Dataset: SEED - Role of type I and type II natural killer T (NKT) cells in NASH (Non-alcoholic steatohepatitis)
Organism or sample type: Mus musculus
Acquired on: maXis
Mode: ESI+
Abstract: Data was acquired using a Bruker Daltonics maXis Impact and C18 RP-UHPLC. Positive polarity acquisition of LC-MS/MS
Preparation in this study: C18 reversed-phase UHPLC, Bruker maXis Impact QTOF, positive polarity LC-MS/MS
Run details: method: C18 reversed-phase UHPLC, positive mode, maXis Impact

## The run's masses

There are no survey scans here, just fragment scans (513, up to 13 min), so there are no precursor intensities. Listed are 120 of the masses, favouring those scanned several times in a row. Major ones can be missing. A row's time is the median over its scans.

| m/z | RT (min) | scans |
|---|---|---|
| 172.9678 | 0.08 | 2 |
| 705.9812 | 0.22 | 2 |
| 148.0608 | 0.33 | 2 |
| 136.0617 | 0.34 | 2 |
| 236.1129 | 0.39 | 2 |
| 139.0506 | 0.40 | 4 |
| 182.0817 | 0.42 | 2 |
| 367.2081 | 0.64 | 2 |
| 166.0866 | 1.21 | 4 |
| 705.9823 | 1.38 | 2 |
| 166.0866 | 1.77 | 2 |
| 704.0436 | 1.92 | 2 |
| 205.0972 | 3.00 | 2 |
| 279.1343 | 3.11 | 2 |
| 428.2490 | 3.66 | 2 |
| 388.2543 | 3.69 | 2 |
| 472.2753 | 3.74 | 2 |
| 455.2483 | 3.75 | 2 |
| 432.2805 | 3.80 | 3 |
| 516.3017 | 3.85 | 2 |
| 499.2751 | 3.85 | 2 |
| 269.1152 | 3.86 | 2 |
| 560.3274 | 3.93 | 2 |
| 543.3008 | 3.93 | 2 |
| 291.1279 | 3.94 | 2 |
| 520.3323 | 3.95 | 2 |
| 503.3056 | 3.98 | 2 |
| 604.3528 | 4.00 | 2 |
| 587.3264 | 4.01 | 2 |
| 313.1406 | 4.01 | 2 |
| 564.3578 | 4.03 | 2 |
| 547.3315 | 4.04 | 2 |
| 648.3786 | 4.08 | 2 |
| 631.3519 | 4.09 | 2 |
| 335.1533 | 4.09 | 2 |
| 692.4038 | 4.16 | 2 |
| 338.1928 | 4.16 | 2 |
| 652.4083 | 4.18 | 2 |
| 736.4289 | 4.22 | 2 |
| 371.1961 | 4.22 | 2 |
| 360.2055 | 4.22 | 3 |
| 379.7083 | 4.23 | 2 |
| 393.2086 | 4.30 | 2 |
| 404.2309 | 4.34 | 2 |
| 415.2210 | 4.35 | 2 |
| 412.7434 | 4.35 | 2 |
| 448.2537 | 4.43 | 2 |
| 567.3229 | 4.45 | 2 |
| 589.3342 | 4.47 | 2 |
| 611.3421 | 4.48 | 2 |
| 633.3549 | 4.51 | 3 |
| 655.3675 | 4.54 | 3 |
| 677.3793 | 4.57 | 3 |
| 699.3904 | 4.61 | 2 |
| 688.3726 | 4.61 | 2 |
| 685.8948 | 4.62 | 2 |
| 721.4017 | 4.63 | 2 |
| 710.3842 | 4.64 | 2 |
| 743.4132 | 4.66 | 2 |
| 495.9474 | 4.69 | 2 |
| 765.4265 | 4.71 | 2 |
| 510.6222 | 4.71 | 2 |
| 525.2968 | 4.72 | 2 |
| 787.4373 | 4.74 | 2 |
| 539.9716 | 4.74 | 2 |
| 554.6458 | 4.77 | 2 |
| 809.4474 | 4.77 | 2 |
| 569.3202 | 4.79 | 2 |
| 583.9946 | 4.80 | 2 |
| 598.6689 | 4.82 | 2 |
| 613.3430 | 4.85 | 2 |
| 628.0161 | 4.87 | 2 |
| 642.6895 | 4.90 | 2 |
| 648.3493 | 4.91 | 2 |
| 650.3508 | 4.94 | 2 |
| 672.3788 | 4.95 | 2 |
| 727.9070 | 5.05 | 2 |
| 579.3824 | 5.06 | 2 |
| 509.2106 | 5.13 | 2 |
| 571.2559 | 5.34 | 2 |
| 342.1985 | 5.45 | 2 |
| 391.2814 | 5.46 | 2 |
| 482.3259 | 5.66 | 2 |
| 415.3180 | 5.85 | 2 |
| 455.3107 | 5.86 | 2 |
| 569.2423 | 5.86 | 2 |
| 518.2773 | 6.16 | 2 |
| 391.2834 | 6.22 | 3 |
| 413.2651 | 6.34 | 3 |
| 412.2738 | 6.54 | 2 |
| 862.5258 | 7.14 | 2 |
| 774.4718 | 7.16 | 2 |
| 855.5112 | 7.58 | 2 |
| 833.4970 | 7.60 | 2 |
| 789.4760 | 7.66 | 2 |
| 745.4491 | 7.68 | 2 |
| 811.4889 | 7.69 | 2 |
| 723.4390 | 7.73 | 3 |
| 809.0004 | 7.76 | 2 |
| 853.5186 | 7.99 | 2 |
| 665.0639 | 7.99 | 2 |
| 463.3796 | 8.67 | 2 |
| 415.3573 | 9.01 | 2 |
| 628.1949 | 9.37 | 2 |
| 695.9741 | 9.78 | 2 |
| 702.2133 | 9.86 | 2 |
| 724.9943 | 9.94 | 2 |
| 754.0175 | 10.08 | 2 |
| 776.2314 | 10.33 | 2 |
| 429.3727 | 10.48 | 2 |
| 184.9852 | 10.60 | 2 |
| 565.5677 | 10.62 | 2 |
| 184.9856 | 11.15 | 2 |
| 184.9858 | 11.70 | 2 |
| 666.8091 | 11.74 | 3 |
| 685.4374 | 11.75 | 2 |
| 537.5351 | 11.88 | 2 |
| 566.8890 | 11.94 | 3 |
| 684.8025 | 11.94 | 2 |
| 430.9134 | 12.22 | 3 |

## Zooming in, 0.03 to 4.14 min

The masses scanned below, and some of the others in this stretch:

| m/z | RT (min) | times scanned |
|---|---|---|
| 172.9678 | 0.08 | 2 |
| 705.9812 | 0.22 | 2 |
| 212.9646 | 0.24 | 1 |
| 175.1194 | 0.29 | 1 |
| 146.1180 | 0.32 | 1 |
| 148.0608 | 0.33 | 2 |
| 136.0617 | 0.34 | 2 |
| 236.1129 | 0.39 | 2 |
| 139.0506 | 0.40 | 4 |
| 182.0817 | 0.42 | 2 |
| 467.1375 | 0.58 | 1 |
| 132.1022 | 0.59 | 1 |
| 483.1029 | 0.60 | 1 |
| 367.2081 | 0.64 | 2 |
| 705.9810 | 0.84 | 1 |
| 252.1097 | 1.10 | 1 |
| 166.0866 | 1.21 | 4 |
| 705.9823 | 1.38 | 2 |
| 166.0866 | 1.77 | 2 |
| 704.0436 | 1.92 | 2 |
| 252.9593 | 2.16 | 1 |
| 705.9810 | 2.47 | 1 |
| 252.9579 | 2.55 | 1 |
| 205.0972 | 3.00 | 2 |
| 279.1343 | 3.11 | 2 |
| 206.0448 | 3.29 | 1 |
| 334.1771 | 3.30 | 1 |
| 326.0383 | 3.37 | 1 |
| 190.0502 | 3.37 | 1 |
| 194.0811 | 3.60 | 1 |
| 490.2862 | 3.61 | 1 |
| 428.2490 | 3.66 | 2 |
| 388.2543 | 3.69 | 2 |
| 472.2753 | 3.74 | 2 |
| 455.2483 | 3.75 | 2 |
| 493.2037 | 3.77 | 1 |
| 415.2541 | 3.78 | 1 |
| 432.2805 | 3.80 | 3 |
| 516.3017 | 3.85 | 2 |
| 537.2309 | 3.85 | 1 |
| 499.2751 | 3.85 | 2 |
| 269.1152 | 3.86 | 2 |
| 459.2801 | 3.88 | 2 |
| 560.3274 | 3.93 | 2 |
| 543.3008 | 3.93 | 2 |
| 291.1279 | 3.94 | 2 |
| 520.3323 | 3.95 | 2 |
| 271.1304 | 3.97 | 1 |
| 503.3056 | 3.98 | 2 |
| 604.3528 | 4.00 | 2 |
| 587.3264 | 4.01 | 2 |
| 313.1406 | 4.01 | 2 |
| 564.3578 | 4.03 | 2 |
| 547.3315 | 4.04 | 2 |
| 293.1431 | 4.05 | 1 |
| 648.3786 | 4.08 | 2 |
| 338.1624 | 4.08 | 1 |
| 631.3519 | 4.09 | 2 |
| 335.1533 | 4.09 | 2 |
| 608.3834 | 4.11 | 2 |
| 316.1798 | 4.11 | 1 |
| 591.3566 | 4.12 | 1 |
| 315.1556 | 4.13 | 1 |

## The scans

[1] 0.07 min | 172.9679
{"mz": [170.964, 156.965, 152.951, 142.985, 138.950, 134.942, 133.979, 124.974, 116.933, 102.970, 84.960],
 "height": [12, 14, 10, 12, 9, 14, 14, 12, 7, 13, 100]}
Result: Likely inorganic or metal-containing ion.

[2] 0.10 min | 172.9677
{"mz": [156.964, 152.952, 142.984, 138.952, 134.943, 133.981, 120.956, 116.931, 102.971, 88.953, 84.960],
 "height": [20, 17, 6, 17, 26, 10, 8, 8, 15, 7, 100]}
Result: Likely inorganic or metal-containing ion.

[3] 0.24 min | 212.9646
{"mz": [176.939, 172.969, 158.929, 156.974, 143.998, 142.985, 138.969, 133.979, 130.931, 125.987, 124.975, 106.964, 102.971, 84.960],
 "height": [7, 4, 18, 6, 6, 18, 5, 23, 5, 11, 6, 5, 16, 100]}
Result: Likely inorganic or metal-containing ion.

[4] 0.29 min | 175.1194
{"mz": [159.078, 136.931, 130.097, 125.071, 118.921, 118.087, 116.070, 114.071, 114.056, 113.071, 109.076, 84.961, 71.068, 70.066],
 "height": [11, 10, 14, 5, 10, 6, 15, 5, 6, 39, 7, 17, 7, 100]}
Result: Likely Arginine, NC(N)=NCCCC(N)C(=O)O (C6H14N4O2, [M+H]+). Class: Carboxylic acids and derivatives.
Chance of each structure for C6H14N4O2 [M+H]+:
Arginine, NC(N)=NCCCC(N)C(=O)O, p=81%
none of these, p=19%
Assigned peaks:
70.066 = C4H8N+
113.071 = C5H9N2O+ (loss of CH6N2O)
114.056 = C5H8NO2+ (loss of CH7N3)
116.070 = C5H10NO2+ (loss of CH5N3)
118.087 = C5H12NO2+ (loss of CH3N3)
130.097 = C5H12N3O+ (loss of CH3NO)

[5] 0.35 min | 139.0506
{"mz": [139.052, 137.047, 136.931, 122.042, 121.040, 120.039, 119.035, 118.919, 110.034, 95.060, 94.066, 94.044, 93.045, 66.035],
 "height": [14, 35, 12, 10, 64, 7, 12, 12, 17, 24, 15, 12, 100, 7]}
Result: Likely Urocanic acid, O=C(O)C=Cc1cnc[nH]1 (C6H6N2O2, [M+H]+). Class: Azoles.
Chance of each structure for C6H6N2O2 [M+H]+:
Urocanic acid, O=C(O)C=Cc1cnc[nH]1, p=82%
2-(1H-pyrimidin-6-ylidene)acetic acid, O=C(O)C=C1C=CN=CN1, p=6%
none of these, p=12%
Assigned peaks:
66.035 = C4H4N+ (loss of C2H3NO2)
93.045 = C5H5N2+ (loss of CH2O2)
95.060 = C5H7N2+ (loss of CO2)
121.040 = C6H5N2O+ (loss of H2O)

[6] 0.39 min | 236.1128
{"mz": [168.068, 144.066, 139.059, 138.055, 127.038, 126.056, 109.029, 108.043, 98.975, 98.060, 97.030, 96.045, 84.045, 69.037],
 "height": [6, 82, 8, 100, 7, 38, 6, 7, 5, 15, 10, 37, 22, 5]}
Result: Tentatively Methyl 2-acetamido-2-deoxy-glucopyranoside, COC1OC(CO)C(O)C(O)C1NC(C)=O (C9H17NO6, [M+H]+). Class: Organooxygen compounds.
Chance of each structure for C9H17NO6 [M+H]+:
Methyl 2-acetamido-2-deoxy-glucopyranoside, COC1OC(CO)C(O)C(O)C1NC(C)=O, p=53%
COC1C(O)C(CO)OC(O)C1NC(C)=O, p=12%
none of these, p=35%
Assigned peaks:
84.045 = C4H6NO+
96.045 = C5H6NO+
97.030 = C5H5O2+
98.060 = C5H8NO+
108.043 = C6H6NO+
109.029 = C6H5O2+
126.056 = C6H8NO2+
127.038 = C6H7O3+
138.055 = C7H8NO2+
144.066 = C6H10NO3+ (loss of C3H8O3)

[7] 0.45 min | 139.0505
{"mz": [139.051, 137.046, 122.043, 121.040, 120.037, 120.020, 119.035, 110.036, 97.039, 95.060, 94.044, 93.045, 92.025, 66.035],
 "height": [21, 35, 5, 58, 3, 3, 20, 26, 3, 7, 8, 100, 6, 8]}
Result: Likely Urocanic acid, O=C(O)C=Cc1cnc[nH]1 (C6H6N2O2, [M+H]+).
Chance of each structure for C6H6N2O2 [M+H]+:
Urocanic acid, O=C(O)C=Cc1cnc[nH]1, p=83%
2-(1H-pyrimidin-6-ylidene)acetic acid, O=C(O)C=C1C=CN=CN1, p=6%
none of these, p=11%
Assigned peaks:
66.035 = C4H4N+ (loss of C2H3NO2)
93.045 = C5H5N2+ (loss of CH2O2)
95.060 = C5H7N2+ (loss of CO2)
121.040 = C6H5N2O+ (loss of H2O)

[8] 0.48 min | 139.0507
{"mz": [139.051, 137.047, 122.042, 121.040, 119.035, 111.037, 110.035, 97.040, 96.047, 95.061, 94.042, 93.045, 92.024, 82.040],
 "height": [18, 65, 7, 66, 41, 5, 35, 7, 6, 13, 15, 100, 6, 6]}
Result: Likely Urocanic acid, O=C(O)C=Cc1cnc[nH]1 (C6H6N2O2, [M+H]+). Class: Azoles.
Chance of each structure for C6H6N2O2 [M+H]+:
Urocanic acid, O=C(O)C=Cc1cnc[nH]1, p=83%
2-(1H-pyrimidin-6-ylidene)acetic acid, O=C(O)C=C1C=CN=CN1, p=6%
none of these, p=11%
Assigned peaks:
93.045 = C5H5N2+ (loss of CH2O2)
95.061 = C5H7N2+ (loss of CO2)
97.040 = C4H5N2O+ (loss of C2H2O)
121.040 = C6H5N2O+ (loss of H2O)

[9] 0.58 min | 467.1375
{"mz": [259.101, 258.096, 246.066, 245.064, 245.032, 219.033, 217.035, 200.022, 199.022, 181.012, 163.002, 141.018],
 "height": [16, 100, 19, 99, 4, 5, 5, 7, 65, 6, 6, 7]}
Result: Candidate ion formulas, none certain: C16H28NaO14+, score 0.35; C18H27O14+, score 0.32. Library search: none.

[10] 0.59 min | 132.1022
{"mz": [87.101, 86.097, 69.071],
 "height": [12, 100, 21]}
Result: [M+H]+ of C6H13NO2; probably Isoleucine, CCC(C)C(N)C(=O)O or a near isomer.
Assigned peaks:
69.071 = C5H9+ (loss of CH5NO2)
86.097 = C5H12N+ (loss of CH2O2)

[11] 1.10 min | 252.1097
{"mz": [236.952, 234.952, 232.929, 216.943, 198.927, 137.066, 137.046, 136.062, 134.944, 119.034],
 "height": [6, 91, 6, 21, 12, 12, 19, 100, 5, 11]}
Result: Tentatively Deoxyadenosine, Nc1ncnc2c1ncn2C1CC(O)C(CO)O1 (C10H13N5O3, [M+H]+).

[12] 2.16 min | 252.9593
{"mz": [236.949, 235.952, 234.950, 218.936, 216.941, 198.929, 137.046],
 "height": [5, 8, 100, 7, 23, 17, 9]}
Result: Likely inorganic or metal-containing ion.

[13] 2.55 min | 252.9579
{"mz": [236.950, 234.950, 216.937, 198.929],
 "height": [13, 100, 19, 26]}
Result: Likely inorganic or metal-containing ion.

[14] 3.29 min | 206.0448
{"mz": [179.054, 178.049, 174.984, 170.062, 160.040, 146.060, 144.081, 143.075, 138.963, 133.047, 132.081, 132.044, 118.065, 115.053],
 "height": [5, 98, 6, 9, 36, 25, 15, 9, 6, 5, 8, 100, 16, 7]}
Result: Likely xanthurenic acid, O=C(O)c1cc(O)c2cccc(O)c2n1 (C10H7NO4, [M+H]+). Class: Quinolines and derivatives.
Chance of each structure for C10H7NO4 [M+H]+:
xanthurenic acid, O=C(O)c1cc(O)c2cccc(O)c2n1, p=72%
none of these, p=28%
Assigned peaks:
115.053 = C9H7+ (loss of CHNO4)
118.065 = C8H8N+ (loss of C2O4)
132.044 = C8H6NO+ (loss of C2H2O3)
160.040 = C9H6NO2+ (loss of CH2O2)
178.049 = C9H8NO3+ (loss of CO)

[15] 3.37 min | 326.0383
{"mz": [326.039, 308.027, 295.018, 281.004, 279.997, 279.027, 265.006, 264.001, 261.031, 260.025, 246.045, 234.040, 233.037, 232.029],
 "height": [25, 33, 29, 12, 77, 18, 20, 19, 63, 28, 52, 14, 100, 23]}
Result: Likely Urothion, CSc1c(C(O)CO)sc2nc3nc(N)[nH]c(=O)c3nc12 (C11H11N5O3S2, [M+H]+).
Chance of each structure for C11H11N5O3S2 [M+H]+:
Urothion, CSc1c(C(O)CO)sc2nc3nc(N)[nH]c(=O)c3nc12, p=78%
none of these, p=22%
Assigned peaks:
232.029 = C9H6N5OS+ (loss of C2H6O2S)
264.001 = C9H6N5OS2+ (loss of C2H6O2)
279.997 = C9H6N5O2S2+ (loss of C2H6O)
308.027 = C11H10N5O2S2+ (loss of H2O)
326.039 = C11H12N5O3S2+ (precursor)

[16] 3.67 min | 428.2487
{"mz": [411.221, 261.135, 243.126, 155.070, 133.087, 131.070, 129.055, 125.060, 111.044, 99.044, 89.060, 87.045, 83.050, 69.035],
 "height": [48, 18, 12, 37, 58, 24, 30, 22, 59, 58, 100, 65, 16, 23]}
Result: C18H38NO10+; most likely C18H34O10 as [M+NH4]+. No structure assigned. This scan alone may not settle the call.
Assigned peaks:
69.035 = C4H5O+
83.050 = C5H7O+
87.045 = C4H7O2+
89.060 = C4H9O2+
99.044 = C5H7O2+
111.044 = C6H7O2+
125.060 = C7H9O2+
129.055 = C6H9O3+
131.070 = C6H11O3+
133.087 = C6H13O3+
155.070 = C8H11O3+
411.221 = C18H35O10+ (loss of NH3)

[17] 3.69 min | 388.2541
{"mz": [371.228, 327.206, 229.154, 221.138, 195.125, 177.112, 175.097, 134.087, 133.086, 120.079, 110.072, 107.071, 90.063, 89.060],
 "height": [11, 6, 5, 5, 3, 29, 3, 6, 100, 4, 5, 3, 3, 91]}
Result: Likely Octaethylene glycol, OCCOCCOCCOCCOCCOCCOCCOCCO (C16H34O9, [M+NH4]+).
Chance of each structure for C16H34O9 [M+NH4]+:
Octaethylene glycol, OCCOCCOCCOCCOCCOCCOCCOCCO, p=88%
none of these, p=12%
Assigned peaks:
89.060 = C4H9O2+
133.086 = C6H13O3+
371.228 = C16H35O9+ (loss of NH3)

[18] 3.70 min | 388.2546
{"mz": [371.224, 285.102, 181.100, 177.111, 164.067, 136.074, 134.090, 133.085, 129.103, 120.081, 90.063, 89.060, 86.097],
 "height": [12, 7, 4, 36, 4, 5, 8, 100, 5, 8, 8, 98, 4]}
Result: Likely Octaethylene glycol, OCCOCCOCCOCCOCCOCCOCCOCCO (C16H34O9, [M+NH4]+).
Chance of each structure for C16H34O9 [M+NH4]+:
Octaethylene glycol, OCCOCCOCCOCCOCCOCCOCCOCCO, p=87%
none of these, p=13%
Assigned peaks:
89.060 = C4H9O2+
133.085 = C6H13O3+
181.100 = C14H13+
371.224 = C16H35O9+ (loss of NH3)

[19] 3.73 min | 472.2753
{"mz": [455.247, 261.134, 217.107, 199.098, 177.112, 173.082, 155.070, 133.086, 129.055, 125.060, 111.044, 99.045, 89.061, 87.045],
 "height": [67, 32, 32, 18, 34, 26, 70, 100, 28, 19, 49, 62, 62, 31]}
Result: C20H42NO11+; most likely C20H38O11 as [M+NH4]+. No structure assigned.
Chance of each structure for C20H38O11 [M+NH4]+:
OCCOCCOCCOCCOC=COC=COCCOCCOCCOCCO (in silico), p=6%
OCCOCCOCCOCCOC1COC2C(OCCOCCOCCO)COC12 (in silico), p=4%
none of these, p=90%
Assigned peaks:
87.045 = C4H7O2+
89.061 = C4H9O2+
99.045 = C5H7O2+
111.044 = C6H7O2+
125.060 = C7H9O2+
129.055 = C6H9O3+
133.086 = C6H13O3+
155.070 = C8H11O3+
173.082 = C8H13O4+
199.098 = C10H15O4+
217.107 = C10H17O5+
455.247 = C20H39O11+ (loss of NH3)

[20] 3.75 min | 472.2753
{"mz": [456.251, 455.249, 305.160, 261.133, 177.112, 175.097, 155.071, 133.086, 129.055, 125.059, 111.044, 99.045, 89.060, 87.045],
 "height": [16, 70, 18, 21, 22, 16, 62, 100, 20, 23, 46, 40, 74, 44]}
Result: C20H42NO11+; most likely C20H38O11 as [M+NH4]+. No structure assigned.
Chance of each structure for C20H38O11 [M+NH4]+:
OCCOCCOCCOCCOC=COC=COCCOCCOCCOCCO (in silico), p=6%
OCCOCCOCCOCCOC1COC2C(OCCOCCOCCO)COC12 (in silico), p=4%
none of these, p=90%
Assigned peaks:
87.045 = C4H7O2+
89.060 = C4H9O2+
99.045 = C5H7O2+
111.044 = C6H7O2+
125.059 = C7H9O2+
129.055 = C6H9O3+
133.086 = C6H13O3+
155.071 = C8H11O3+
175.097 = C8H15O4+
455.249 = C20H39O11+ (loss of NH3)

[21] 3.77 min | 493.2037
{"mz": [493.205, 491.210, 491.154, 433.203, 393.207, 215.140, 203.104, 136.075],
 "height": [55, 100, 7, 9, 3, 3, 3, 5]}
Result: Elutes with scan 19, and the two masses fit one molecule, C20H38O11, as [M+NH4]+ there and [M+K]+ here. So this ion is probably C20H38KO11+.

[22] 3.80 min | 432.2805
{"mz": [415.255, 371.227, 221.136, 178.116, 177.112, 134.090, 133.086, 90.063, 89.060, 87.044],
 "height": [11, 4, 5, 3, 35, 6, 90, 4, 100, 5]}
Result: Likely Nonaethylene glycol, OCCOCCOCCOCCOCCOCCOCCOCCOCCO (C18H38O10, [M+NH4]+). Class: Organooxygen compounds.
Chance of each structure for C18H38O10 [M+NH4]+:
Nonaethylene glycol, OCCOCCOCCOCCOCCOCCOCCOCCOCCO, p=88%
none of these, p=12%
Assigned peaks:
87.044 = C4H7O2+
89.060 = C4H9O2+
133.086 = C6H13O3+
221.136 = C10H21O5+
415.255 = C18H39O10+ (loss of NH3)

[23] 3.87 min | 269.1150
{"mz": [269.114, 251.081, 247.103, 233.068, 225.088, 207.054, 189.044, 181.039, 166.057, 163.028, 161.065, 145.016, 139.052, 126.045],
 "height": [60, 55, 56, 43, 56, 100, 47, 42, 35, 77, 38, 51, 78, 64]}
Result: Candidate ion formulas, none certain: C12H17N2O5+, score 0.19. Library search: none.

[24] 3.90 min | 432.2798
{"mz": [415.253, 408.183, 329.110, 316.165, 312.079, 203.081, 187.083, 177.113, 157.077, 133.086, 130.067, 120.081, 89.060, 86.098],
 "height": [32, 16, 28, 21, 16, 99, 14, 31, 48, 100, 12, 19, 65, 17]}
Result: Composition C18H42NO10+; not identified further. This scan alone may not settle the call.
Assigned peaks:
89.060 = C4H9O2+
133.086 = C6H13O3+
415.253 = C18H39O10+ (loss of NH3)

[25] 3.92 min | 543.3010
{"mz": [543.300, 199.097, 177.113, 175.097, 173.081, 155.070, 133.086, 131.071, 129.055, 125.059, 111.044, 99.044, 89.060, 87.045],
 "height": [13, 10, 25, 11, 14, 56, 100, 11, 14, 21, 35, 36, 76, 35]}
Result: C24H47O13+; most likely C24H46O13 as [M+H]+. No structure assigned.
Chance of each structure for C24H46O13 [M+H]+:
OCCOCCOCCOCCOCCOC1COC2C(OCCOCCOCCOCCO)COC12 (in silico), p=9%
O=C(O)CCCCC(=O)OCCOCCOCCOCCOCCOCCOCCOCCOCCO, p=4%
none of these, p=87%
Assigned peaks:
87.045 = C4H7O2+
89.060 = C4H9O2+
99.044 = C5H7O2+
111.044 = C6H7O2+
125.059 = C7H9O2+
129.055 = C6H9O3+
131.071 = C6H11O3+
133.086 = C6H13O3+
155.070 = C8H11O3+
173.081 = C8H13O4+
175.097 = C8H15O4+
199.097 = C10H15O4+
543.300 = C24H47O13+ (precursor)

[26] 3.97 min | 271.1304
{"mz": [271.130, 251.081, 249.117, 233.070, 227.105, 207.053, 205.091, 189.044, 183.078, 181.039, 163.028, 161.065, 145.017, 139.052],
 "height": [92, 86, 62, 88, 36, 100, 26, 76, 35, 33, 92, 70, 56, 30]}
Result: Reads as calcium adduct ion (CaC9H24N2O3Na+).

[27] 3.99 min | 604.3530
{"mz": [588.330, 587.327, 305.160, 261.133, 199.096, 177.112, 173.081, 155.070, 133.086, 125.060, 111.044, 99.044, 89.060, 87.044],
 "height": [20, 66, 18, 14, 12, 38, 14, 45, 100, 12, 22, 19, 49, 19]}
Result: C26H54NO14+; most likely C26H50O14 as [M+NH4]+. No structure assigned. This scan alone may not settle the call.
Assigned peaks:
87.044 = C4H7O2+
89.060 = C4H9O2+
99.044 = C5H7O2+
111.044 = C6H7O2+
125.060 = C7H9O2+
133.086 = C6H13O3+
155.070 = C8H11O3+
173.081 = C8H13O4+
199.096 = C10H15O4+
261.133 = C12H21O6+
305.160 = C14H25O7+
587.327 = C26H51O14+ (loss of NH3)

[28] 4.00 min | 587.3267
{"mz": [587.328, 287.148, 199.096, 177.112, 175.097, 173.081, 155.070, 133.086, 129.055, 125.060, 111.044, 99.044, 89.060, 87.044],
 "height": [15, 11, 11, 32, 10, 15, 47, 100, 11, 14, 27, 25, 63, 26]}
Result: Comes out with scan 27, and together they fit one molecule, C26H50O14, as [M+NH4]+ there and [M+H]+ here. That would make the ion C26H51O14+.
Assigned peaks:
87.044 = C4H7O2+
89.060 = C4H9O2+
99.044 = C5H7O2+
111.044 = C6H7O2+
125.060 = C7H9O2+
129.055 = C6H9O3+
133.086 = C6H13O3+
155.070 = C8H11O3+
173.081 = C8H13O4+
175.097 = C8H15O4+
199.096 = C10H15O4+
287.148 = C14H23O6+
587.328 = C26H51O14+ (precursor)

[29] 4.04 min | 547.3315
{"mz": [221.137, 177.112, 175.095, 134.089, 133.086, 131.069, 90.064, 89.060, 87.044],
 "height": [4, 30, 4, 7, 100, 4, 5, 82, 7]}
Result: Likely dodecaethylene glycol, OCCOCCOCCOCCOCCOCCOCCOCCOCCOCCOCCOCCO (C24H50O13, [M+H]+). Class: Organooxygen compounds.
Chance of each structure for C24H50O13 [M+H]+:
dodecaethylene glycol, OCCOCCOCCOCCOCCOCCOCCOCCOCCOCCOCCOCCO, p=83%
none of these, p=17%
Assigned peaks:
87.044 = C4H7O2+
89.060 = C4H9O2+
131.069 = C6H11O3+
133.086 = C6H13O3+
221.137 = C10H21O5+

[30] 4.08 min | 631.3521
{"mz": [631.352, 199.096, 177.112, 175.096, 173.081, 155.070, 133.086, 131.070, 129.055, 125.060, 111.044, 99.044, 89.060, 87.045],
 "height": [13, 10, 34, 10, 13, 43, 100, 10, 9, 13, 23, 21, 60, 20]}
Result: C28H55O15+; most likely C28H54O15 as [M+H]+. No structure assigned.
Chance of each structure for C28H54O15 [M+H]+:
OCCOCCOCCOCCOCCOCCOC1COC2C(OCCOCCOCCOCCOCCO)COC12 (in silico), p=5%
O=C(O)CCCCC(=O)OCCOCCOCCOCCOCCOCCOCCOCCOCCOCCOCCO, p=4%
O=C(CCCCC(=O)OCCOCCOCCOCCOCCOCCO)OCCOCCOCCOCCOCCO (in silico), p=3%
none of these, p=88%
Assigned peaks:
87.045 = C4H7O2+
89.060 = C4H9O2+
99.044 = C5H7O2+
111.044 = C6H7O2+
125.060 = C7H9O2+
129.055 = C6H9O3+
131.070 = C6H11O3+
133.086 = C6H13O3+
155.070 = C8H11O3+
173.081 = C8H13O4+
175.096 = C8H15O4+
199.096 = C10H15O4+
631.352 = C28H55O15+ (precursor)

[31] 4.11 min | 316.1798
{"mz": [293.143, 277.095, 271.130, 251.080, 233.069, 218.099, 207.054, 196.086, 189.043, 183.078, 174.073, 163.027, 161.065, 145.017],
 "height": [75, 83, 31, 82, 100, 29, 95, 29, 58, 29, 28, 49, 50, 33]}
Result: Reads as calcium adduct ion (CaC15H29N2ONa+).

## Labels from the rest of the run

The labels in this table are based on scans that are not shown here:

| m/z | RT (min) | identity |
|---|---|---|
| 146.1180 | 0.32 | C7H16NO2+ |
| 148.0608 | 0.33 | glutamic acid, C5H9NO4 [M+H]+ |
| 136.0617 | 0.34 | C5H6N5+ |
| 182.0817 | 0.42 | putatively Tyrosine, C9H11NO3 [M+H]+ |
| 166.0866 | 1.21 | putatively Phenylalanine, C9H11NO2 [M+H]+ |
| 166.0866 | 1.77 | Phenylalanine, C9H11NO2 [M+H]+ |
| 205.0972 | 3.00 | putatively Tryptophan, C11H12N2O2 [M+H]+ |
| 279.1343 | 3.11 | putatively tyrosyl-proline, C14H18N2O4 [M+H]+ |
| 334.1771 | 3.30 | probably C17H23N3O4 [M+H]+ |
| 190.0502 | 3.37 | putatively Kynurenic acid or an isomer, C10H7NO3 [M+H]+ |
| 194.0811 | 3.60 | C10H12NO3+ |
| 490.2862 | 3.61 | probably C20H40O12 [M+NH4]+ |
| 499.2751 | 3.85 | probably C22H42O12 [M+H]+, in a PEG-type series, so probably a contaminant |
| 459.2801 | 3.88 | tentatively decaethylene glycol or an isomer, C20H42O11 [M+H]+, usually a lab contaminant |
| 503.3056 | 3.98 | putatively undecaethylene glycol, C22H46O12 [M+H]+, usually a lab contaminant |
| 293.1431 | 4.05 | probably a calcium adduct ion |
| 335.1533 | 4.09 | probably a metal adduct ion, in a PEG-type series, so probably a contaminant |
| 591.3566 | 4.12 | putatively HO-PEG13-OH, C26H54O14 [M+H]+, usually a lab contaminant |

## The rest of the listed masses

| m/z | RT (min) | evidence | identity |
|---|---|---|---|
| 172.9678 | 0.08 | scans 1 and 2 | probably an inorganic or metal-containing ion |
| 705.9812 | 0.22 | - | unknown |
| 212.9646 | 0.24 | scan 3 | probably an inorganic or metal-containing ion |
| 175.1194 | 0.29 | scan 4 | likely Arginine, C6H14N4O2 [M+H]+ |
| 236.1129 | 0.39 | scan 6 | tentatively Methyl 2-acetamido-2-deoxy-glucopyranoside, C9H17NO6 [M+H]+ |
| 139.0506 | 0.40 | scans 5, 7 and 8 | likely Urocanic acid, C6H6N2O2 [M+H]+ |
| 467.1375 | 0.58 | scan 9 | unknown |
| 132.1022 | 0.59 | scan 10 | likely Isoleucine or an isomer, C6H13NO2 [M+H]+ |
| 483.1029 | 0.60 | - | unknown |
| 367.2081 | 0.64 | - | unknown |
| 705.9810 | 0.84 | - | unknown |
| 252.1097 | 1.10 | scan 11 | tentatively Deoxyadenosine, C10H13N5O3 [M+H]+ |
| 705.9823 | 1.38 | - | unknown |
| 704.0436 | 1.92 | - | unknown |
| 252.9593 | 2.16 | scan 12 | probably an inorganic or metal-containing ion |
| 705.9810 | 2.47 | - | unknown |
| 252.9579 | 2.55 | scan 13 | probably an inorganic or metal-containing ion |
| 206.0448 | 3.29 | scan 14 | likely xanthurenic acid, C10H7NO4 [M+H]+ |
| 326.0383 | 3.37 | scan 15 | likely Urothion, C11H11N5O3S2 [M+H]+ |
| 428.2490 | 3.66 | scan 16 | probably C18H34O10 [M+NH4]+, in a PEG-type series, so probably a contaminant |
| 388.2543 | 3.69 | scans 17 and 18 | likely Octaethylene glycol, C16H34O9 [M+NH4]+, usually a lab contaminant |
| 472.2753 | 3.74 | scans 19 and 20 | probably C20H38O11 [M+NH4]+, in a PEG-type series, so probably a contaminant |
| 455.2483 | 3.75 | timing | probably [M+H]+ of the molecule that gives 472.2753 (C20H38O11), in a PEG-type series, so probably a contaminant |
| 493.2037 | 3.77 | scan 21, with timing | probably [M+K]+ of the molecule that gives 472.2753 (C20H38O11), in a PEG-type series, so probably a contaminant |
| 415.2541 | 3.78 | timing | probably [M+H]+ of the molecule that gives 432.2805 (likely Nonaethylene glycol), usually a lab contaminant |
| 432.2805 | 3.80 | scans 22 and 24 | likely Nonaethylene glycol, C18H38O10 [M+NH4]+, usually a lab contaminant |
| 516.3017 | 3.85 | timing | probably [M+NH4]+ of the molecule that gives 499.2751 (C22H42O12), in a PEG-type series, so probably a contaminant |
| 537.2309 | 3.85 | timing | probably [M+K]+ of the molecule that gives 499.2751 (C22H42O12), in a PEG-type series, so probably a contaminant |
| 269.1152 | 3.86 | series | probably a PEG-type polymer or detergent, one of a series 44.026 Da apart in neutral mass |
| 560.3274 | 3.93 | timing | probably [M+NH4]+ of the molecule that gives 543.3008 (C24H46O13), in a PEG-type series, so probably a contaminant |
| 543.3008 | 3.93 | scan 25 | probably C24H46O13 [M+H]+, in a PEG-type series, so probably a contaminant |
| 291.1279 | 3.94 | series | probably a PEG-type polymer or detergent, one of a series 44.026 Da apart in neutral mass |
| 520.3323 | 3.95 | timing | probably [M+NH4]+ of the molecule that gives 503.3056 (putatively undecaethylene glycol), usually a lab contaminant |
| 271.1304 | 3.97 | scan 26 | probably a calcium adduct ion |
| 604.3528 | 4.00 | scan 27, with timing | probably [M+NH4]+ of the molecule that gives 587.3264 (C26H50O14), in a PEG-type series, so probably a contaminant |
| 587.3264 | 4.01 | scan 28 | probably C26H50O14 [M+H]+, in a PEG-type series, so probably a contaminant |
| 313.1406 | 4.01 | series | probably a PEG-type polymer or detergent, one of a series 44.026 Da apart in neutral mass |
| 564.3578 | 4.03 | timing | probably [M+NH4]+ of the molecule that gives 547.3315 (likely dodecaethylene glycol), usually a lab contaminant |
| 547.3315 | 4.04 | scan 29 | likely dodecaethylene glycol, C24H50O13 [M+H]+, usually a lab contaminant |
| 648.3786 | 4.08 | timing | probably [M+NH4]+ of the molecule that gives 631.3519 (C28H54O15), in a PEG-type series, so probably a contaminant |
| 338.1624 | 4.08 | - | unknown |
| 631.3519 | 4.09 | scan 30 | probably C28H54O15 [M+H]+, in a PEG-type series, so probably a contaminant |
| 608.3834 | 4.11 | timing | probably [M+NH4]+ of the molecule that gives 591.3566 (putatively HO-PEG13-OH), usually a lab contaminant |
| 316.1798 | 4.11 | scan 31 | probably a calcium adduct ion, in a PEG-type series, so probably a contaminant |
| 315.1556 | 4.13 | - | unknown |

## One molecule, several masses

- At 3.74 min, 3 masses probably come from one molecule, C20H38O11, in a PEG-type series, so probably a contaminant: 472.2753 [M+NH4]+, 455.2483 [M+H]+ and 493.2037 [M+K]+.
- At 3.80 min, 2 masses probably come from one molecule, likely Nonaethylene glycol (C18H38O10), usually a lab contaminant: 432.2805 [M+NH4]+ and 415.2541 [M+H]+.
- At 3.85 min, 3 masses probably come from one molecule, C22H42O12, in a PEG-type series, so probably a contaminant: 499.2751 [M+H]+, 516.3017 [M+NH4]+ and 537.2309 [M+K]+.
- At 3.93 min, 2 masses probably come from one molecule, C24H46O13, in a PEG-type series, so probably a contaminant: 543.3008 [M+H]+ and 560.3274 [M+NH4]+.
- At 3.98 min, 2 masses probably come from one molecule, putatively undecaethylene glycol (C22H46O12), usually a lab contaminant: 503.3056 [M+H]+ and 520.3323 [M+NH4]+.
- At 4.01 min, 2 masses probably come from one molecule, C26H50O14, in a PEG-type series, so probably a contaminant: 587.3264 [M+H]+ and 604.3528 [M+NH4]+.
- At 4.04 min, 2 masses probably come from one molecule, likely dodecaethylene glycol (C24H50O13), usually a lab contaminant: 547.3315 [M+H]+ and 564.3578 [M+NH4]+.
- At 4.09 min, 2 masses probably come from one molecule, C28H54O15, in a PEG-type series, so probably a contaminant: 631.3519 [M+H]+ and 648.3786 [M+NH4]+.
- At 4.12 min, 2 masses probably come from one molecule, putatively HO-PEG13-OH (C26H54O14), usually a lab contaminant: 591.3566 [M+H]+ and 608.3834 [M+NH4]+.